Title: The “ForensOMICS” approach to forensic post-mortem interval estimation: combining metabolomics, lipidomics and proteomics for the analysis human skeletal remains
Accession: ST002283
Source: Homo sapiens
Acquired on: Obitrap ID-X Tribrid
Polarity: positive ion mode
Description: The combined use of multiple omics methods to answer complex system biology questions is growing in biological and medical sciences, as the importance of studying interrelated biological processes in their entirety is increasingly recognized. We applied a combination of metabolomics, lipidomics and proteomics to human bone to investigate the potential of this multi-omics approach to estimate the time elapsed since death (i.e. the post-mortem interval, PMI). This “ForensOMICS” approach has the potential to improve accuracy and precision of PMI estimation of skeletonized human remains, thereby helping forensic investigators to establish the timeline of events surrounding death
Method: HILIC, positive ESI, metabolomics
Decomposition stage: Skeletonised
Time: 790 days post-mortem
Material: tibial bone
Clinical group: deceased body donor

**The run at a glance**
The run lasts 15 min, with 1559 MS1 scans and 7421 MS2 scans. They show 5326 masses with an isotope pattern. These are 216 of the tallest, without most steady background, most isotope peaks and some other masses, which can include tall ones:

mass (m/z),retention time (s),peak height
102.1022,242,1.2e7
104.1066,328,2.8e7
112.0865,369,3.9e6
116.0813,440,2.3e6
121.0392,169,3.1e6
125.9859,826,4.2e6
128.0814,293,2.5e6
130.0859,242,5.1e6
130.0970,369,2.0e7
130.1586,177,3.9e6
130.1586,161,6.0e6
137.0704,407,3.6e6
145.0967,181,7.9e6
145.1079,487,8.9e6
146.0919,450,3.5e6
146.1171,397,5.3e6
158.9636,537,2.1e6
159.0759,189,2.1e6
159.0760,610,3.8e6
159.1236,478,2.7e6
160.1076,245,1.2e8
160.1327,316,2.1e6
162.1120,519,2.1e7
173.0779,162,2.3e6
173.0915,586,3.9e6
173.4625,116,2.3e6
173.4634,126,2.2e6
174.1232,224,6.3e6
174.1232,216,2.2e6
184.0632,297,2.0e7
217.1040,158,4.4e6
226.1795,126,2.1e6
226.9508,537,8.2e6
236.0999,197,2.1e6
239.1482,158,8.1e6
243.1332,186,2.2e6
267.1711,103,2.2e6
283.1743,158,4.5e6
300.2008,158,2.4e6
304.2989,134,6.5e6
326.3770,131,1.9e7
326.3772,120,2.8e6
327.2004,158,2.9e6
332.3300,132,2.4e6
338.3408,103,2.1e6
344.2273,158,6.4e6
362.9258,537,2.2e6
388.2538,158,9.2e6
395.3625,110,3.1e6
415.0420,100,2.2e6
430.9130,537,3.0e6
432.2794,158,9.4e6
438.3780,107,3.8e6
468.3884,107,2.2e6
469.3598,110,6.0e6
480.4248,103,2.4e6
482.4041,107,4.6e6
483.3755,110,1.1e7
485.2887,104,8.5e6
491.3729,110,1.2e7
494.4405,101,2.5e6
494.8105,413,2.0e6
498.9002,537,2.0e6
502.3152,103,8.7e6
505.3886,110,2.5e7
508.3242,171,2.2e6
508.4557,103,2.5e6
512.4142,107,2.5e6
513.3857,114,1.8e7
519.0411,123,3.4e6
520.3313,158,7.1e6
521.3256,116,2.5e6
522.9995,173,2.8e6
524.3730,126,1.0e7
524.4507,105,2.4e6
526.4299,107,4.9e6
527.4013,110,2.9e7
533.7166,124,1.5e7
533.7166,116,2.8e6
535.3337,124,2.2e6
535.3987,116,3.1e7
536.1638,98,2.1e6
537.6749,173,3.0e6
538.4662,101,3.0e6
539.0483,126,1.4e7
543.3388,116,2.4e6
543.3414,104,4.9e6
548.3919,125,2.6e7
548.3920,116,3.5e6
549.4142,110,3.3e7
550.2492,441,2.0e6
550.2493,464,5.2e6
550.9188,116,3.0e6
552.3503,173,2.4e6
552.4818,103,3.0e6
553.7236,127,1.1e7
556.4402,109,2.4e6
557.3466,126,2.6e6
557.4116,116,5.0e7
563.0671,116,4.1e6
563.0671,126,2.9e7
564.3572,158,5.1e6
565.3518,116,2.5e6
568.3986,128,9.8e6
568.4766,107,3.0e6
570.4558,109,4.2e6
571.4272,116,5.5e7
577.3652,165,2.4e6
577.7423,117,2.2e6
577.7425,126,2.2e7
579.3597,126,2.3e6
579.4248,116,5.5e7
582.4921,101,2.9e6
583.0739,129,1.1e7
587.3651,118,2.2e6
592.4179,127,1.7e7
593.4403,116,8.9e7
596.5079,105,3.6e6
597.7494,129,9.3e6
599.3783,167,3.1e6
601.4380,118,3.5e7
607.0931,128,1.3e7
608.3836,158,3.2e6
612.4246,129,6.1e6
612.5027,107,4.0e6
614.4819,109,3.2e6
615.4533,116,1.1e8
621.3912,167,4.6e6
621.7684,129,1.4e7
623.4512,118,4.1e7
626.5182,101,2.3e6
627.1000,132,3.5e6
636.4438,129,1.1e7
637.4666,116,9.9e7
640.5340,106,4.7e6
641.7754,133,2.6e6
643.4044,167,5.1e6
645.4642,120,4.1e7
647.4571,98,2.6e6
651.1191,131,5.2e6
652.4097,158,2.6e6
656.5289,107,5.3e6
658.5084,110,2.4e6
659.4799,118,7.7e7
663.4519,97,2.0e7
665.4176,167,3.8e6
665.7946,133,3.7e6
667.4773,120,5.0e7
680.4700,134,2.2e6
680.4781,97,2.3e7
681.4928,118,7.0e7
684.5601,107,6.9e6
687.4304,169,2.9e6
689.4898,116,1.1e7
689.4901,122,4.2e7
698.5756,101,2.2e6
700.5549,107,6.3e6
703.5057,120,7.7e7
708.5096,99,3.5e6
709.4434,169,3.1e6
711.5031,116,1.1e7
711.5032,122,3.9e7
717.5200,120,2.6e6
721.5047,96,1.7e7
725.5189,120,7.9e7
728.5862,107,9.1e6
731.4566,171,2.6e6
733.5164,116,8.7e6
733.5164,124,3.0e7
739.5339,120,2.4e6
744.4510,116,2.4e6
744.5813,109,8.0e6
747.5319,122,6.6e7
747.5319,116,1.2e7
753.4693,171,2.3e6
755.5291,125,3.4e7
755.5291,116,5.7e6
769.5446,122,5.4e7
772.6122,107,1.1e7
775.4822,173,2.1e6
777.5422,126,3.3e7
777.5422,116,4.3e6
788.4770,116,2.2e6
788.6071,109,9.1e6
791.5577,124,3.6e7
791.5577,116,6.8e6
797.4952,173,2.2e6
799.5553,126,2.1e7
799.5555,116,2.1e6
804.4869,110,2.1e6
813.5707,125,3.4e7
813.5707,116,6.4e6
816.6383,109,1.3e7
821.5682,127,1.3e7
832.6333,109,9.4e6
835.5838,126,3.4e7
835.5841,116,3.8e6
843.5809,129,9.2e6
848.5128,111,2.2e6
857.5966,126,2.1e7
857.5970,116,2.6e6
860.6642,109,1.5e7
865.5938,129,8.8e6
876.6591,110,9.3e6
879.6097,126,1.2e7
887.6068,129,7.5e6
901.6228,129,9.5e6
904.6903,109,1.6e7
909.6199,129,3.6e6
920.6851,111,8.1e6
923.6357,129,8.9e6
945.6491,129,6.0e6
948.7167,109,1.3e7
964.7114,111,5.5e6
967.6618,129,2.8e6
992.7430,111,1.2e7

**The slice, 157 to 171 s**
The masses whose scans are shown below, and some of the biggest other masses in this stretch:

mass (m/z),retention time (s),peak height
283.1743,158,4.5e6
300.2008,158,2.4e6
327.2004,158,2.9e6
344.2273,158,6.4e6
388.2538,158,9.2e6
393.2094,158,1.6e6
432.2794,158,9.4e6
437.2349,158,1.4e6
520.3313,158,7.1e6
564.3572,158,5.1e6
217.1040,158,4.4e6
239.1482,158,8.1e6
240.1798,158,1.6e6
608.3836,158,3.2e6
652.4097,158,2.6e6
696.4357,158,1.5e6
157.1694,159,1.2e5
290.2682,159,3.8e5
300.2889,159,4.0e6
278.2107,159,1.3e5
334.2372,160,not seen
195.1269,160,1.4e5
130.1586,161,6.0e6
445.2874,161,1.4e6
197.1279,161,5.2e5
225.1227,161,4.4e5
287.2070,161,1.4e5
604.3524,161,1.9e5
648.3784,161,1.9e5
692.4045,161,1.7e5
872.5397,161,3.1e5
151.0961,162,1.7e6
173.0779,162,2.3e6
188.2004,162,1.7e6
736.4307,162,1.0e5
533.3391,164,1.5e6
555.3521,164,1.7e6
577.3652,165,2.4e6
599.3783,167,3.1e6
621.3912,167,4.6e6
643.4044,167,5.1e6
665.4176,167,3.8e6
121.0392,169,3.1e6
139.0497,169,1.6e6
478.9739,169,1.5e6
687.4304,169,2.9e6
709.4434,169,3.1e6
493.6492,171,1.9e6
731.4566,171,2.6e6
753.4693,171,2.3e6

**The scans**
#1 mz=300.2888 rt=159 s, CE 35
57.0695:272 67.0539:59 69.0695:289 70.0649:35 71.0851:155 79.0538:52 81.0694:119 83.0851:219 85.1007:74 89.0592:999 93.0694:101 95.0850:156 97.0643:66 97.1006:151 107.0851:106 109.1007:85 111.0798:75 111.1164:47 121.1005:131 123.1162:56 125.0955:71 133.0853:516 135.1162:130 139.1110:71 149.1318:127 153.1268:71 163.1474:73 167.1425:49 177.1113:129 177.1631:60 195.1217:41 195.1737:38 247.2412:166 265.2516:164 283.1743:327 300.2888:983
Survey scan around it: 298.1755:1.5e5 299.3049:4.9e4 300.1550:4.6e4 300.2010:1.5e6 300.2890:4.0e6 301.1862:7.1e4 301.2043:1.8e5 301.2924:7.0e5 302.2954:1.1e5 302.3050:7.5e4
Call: Precursor loses H2O + NH3 to 265.2516. Assigned product ions: 69.0695 C5H9+, 57.0695 C4H9+. Likely formula C18H34O2 ([M+NH4]+, ion C18H38NO2+). Estimated probability 0.83.

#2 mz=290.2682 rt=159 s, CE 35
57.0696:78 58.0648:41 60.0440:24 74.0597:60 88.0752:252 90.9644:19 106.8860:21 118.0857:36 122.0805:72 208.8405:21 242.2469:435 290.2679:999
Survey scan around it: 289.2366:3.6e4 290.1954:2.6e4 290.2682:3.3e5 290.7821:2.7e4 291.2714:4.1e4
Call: Peaks explained: 242.2469 C15H32NO+, 88.0752 C4H10NO+, 57.0696 C4H9+. The ion is C16H36NO3+. Estimated probability 0.99. Likely class: Organonitrogen compounds. Possibly formed in the source.

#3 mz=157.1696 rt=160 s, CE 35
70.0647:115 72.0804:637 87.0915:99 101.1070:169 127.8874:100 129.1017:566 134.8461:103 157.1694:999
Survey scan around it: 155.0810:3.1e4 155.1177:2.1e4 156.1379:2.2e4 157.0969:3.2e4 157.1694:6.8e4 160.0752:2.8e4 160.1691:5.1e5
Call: Precursor loses C4H8 to 101.1070. Assigned product ions: 101.1070 C5H13N2+, 72.0804 C4H10N+. Tentative composition C9H21N2+. Estimated probability 0.73.

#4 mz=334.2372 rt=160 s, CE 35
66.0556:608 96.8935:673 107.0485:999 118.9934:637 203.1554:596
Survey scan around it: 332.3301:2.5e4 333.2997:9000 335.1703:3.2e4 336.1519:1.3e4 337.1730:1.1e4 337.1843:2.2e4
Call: The ion is C20H32NO3+. A better scan would help confirm this.

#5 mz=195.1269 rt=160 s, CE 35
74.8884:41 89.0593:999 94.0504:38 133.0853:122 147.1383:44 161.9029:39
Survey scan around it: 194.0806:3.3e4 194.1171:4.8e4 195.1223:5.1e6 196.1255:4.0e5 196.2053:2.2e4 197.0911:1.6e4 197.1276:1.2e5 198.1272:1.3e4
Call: Unassigned. The spectrum may be mixed.

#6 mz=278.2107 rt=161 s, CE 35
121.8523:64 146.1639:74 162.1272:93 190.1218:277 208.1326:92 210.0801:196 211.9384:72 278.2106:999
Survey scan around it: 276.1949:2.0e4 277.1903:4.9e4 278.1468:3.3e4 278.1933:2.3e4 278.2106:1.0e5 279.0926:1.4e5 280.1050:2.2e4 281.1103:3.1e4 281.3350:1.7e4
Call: The ion is C17H28NO2+. A better scan would help confirm this. Estimated probability 0.96.
Candidates for C17H27NO2 [M+H]+, with the chance of each:
Venlafaxine, COc1ccc(C(CN(C)C)C2(O)CCCCC2)cc1 (0.13)
not listed (0.87)

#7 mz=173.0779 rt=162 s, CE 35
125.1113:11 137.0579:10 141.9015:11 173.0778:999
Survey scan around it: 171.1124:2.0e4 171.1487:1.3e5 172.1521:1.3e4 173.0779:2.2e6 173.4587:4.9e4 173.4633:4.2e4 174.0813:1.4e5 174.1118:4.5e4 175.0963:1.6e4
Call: The ion is C6H14NaO4+. This ion alone may not settle the call.

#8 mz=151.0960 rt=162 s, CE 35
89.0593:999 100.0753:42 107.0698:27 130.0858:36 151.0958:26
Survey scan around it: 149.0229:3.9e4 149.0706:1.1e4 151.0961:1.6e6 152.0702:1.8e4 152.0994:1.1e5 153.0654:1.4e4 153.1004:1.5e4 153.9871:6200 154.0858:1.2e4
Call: [M+H]+ of C6H14O4, probably Triethylene glycol, OCCOCCOCCO. Estimated probability 0.81. Likely class: Organooxygen compounds.
Candidates for C6H14O4 [M+H]+, with the chance of each:
Triethylene glycol, OCCOCCOCCO (0.81)
not listed (0.19)

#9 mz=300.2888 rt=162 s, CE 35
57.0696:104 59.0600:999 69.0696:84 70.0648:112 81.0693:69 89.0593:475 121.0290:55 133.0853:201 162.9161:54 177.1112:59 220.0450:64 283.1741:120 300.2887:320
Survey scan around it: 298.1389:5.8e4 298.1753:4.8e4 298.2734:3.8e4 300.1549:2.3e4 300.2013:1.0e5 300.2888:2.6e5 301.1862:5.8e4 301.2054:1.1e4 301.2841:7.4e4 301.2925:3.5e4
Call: The ion is C18H38NO2+. A better scan would help confirm this. Much of the strong signal is not assigned to this ion.

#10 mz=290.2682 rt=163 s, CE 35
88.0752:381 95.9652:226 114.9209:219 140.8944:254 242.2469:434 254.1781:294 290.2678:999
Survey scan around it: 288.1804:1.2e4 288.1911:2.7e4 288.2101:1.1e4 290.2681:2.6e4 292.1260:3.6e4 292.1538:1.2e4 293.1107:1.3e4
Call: Assigned product ions: 242.2469 C15H32NO+, 88.0752 C4H10NO+. Tentative composition C16H36NO3+. Possibly formed in the source.

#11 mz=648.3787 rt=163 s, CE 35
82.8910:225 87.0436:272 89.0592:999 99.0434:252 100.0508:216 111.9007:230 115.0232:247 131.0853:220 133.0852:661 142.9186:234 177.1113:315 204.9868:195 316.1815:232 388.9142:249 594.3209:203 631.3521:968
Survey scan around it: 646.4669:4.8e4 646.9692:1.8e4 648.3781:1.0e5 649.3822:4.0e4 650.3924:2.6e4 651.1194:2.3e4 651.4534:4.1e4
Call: Precursor loses NH3 to 631.3521. Likely formula C28H54O15 ([M+NH4]+, ion C28H58NO15+). A better scan would help confirm this. Estimated probability 0.88.
Candidates for C28H54O15 [M+NH4]+, with the chance of each:
OCCOCCOCCOCCOCCOCCOC1COC2C(OCCOCCOCCOCCOCCO)COC12 (in silico) (0.07)
O=C(O)CCCCC(=O)OCCOCCOCCOCCOCCOCCOCCOCCOCCOCCOCCO (0.04)
not listed (0.89)

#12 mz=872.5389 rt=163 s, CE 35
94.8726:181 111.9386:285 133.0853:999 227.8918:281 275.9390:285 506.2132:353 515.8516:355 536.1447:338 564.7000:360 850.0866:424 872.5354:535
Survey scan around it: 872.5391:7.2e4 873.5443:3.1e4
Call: Tentative composition C38H82NO20+. A better scan would help confirm this. Much of the strong signal is not assigned to this ion.

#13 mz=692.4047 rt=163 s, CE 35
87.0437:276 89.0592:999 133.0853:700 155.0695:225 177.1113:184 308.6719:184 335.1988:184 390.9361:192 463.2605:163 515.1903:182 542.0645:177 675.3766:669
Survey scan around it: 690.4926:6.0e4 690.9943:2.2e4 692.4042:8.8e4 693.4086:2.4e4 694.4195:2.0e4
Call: Precursor loses NH3 to 675.3766. Peaks explained: 675.3766 C30H59O16+, 177.1113 C8H17O4+, 155.0695 C8H11O3+, 133.0853 C6H13O3+, 89.0592 C4H9O2+, 87.0437 C4H7O2+. Likely formula C30H58O16 ([M+NH4]+, ion C30H62NO16+). Estimated probability 0.88.
Candidates for C30H58O16 [M+NH4]+, with the chance of each:
O=C(O)CCCCC(=O)OCCOCCOCCOCCOCCOCCOCCOCCOCCOCCOCCOCCO (0.16)
O=C(CCCCC(=O)OCCOCCOCCOCCOCCOCCO)OCCOCCOCCOCCOCCOCCO (in silico) (0.07)
O=C(CCCCC(=O)OCCOCCOCCOCCOCCOCCOCCO)OCCOCCOCCOCCOCCO (in silico) (0.03)
not listed (0.74)

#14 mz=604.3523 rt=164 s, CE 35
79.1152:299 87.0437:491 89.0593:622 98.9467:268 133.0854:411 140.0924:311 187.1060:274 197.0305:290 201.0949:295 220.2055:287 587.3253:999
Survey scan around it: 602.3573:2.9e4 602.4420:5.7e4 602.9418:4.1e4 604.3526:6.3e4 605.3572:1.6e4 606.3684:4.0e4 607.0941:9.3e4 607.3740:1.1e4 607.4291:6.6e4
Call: Precursor loses NH3 to 587.3253. The ion is C26H54NO14+. A better scan would help confirm this. Estimated probability 0.96.

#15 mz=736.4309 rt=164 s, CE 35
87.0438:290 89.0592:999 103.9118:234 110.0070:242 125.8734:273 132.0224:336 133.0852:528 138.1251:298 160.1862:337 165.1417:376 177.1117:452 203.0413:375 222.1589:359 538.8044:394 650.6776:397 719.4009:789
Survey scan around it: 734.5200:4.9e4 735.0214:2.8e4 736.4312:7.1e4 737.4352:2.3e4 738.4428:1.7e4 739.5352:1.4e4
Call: No annotation.

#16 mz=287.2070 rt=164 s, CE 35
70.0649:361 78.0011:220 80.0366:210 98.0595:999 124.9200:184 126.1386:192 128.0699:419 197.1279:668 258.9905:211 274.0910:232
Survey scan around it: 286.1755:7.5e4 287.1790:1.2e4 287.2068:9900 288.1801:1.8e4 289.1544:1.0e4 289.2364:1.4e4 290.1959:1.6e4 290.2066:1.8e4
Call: Formula candidates: C13H27N4O3+, score 0.34. The spectrum may be mixed.

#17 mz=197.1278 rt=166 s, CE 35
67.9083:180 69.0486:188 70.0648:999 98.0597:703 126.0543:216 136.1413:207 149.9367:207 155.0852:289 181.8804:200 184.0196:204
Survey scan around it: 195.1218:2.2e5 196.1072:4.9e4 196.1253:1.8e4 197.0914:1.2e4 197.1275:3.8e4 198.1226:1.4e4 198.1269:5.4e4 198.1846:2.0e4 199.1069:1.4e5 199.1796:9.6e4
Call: Fragments: 126.0543 C6H8NO2+, 98.0597 C5H8NO+, 70.0648 C4H8N+. Tentative composition C10H17N2O2+. Estimated probability 0.85.

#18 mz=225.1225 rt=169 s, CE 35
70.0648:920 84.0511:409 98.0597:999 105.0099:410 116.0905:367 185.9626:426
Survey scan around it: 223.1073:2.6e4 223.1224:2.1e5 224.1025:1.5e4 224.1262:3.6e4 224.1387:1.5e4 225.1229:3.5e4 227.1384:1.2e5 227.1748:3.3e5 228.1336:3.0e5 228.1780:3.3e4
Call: Assigned product ions: 98.0597 C5H8NO+, 70.0648 C4H8N+. Tentative composition C11H17N2O3+. Estimated probability 0.85.

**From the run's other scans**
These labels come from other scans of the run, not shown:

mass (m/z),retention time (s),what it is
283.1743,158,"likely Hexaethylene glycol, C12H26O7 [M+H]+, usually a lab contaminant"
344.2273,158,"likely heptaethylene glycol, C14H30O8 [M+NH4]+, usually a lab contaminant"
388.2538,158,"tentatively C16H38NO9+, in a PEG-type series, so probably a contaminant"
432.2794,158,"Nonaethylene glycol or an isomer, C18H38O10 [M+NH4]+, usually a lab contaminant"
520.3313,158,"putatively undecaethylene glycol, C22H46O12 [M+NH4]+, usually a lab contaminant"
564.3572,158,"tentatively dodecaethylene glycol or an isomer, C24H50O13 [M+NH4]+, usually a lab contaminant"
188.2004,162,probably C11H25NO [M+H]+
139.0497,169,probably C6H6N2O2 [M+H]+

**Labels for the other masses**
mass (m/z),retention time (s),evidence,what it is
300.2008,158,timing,"probably [M+NH4]+ of the molecule that gives 283.1743 (likely Hexaethylene glycol), usually a lab contaminant"
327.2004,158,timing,"probably [M+H]+ of the molecule that gives 344.2273 (likely heptaethylene glycol), usually a lab contaminant"
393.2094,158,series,"probably a PEG-type polymer or detergent, in a series with steps of C2H4O"
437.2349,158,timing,"probably [M+Na]+ of the molecule that gives 432.2794 (Nonaethylene glycol or an isomer), usually a lab contaminant"
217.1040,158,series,"probably a PEG-type polymer or detergent, in a series with steps of C2H4O"
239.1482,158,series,"probably a PEG-type polymer or detergent, in a series with steps of C2H4O"
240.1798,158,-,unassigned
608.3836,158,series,"probably a PEG-type polymer or detergent, in a series with steps of C2H4O"
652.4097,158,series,"probably a PEG-type polymer or detergent, in a series with steps of C2H4O"
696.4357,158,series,"probably a PEG-type polymer or detergent, in a series with steps of C2H4O"
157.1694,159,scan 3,tentatively C9H21N2+
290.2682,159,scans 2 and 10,C16H36NO3+
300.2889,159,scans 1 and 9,probably C18H34O2 [M+NH4]+
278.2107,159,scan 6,probably C17H28NO2+
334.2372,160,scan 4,"probably C20H32NO3+ (not in the survey scan, so doubtful)"
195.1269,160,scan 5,unassigned
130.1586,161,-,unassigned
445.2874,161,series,"probably a PEG-type polymer or detergent, in a series with steps of C2H4O"
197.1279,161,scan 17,tentatively C10H17N2O2+
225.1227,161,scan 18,tentatively C11H17N2O3+
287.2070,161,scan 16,unassigned
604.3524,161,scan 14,probably C26H54NO14+
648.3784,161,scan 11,probably C28H54O15 [M+NH4]+
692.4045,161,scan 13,probably C30H58O16 [M+NH4]+
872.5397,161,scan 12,"tentatively C38H82NO20+ (the spectrum may be mixed), in a PEG-type series, so probably a contaminant"
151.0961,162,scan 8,"likely Triethylene glycol, C6H14O4 [M+H]+, usually a lab contaminant"
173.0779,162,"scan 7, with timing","probably [M+Na]+ of the molecule that gives 151.0961 (likely Triethylene glycol), usually a lab contaminant"
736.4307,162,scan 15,unassigned
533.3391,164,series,"probably a PEG-type polymer or detergent, in a series with steps of C2H4O"
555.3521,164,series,"probably a PEG-type polymer or detergent, in a series with steps of C2H4O"
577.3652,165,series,"probably a PEG-type polymer or detergent, in a series with steps of C2H4O"
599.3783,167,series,"probably a PEG-type polymer or detergent, in a series with steps of C2H4O"
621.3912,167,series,"probably a PEG-type polymer or detergent, in a series with steps of C2H4O"
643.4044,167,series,"probably a PEG-type polymer or detergent, in a series with steps of C2H4O"
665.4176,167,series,"probably a PEG-type polymer or detergent, in a series with steps of C2H4O"
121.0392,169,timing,probably [M+H-H2O]+ of the molecule that gives 139.0497 (C6H6N2O2)
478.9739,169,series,"probably a PEG-type polymer or detergent, in a series with steps of C2H4O"
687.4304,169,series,"probably a PEG-type polymer or detergent, in a series with steps of C2H4O"
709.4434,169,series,"probably a PEG-type polymer or detergent, in a series with steps of C2H4O"
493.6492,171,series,"probably a PEG-type polymer or detergent, in a series with steps of C2H4O"
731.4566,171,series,"probably a PEG-type polymer or detergent, in a series with steps of C2H4O"
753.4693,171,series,"probably a PEG-type polymer or detergent, in a series with steps of C2H4O"

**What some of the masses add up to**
- At 158 s, 2 masses probably come from one molecule, Nonaethylene glycol or an isomer (C18H38O10), usually a lab contaminant: 432.2794 [M+NH4]+ and 437.2349 [M+Na]+.
- At 158 s, 2 masses probably come from one molecule, likely heptaethylene glycol (C14H30O8), usually a lab contaminant: 344.2273 [M+NH4]+ and 327.2004 [M+H]+.
- At 158 s, 2 masses probably come from one molecule, likely Hexaethylene glycol (C12H26O7), usually a lab contaminant: 283.1743 [M+H]+ and 300.2008 [M+NH4]+.
- At 162 s, 2 masses probably come from one molecule, likely Triethylene glycol (C6H14O4), usually a lab contaminant: 151.0961 [M+H]+ and 173.0779 [M+Na]+.
- At 169 s, 2 masses probably come from one molecule, C6H6N2O2: 139.0497 [M+H]+ and 121.0392 [M+H-H2O]+.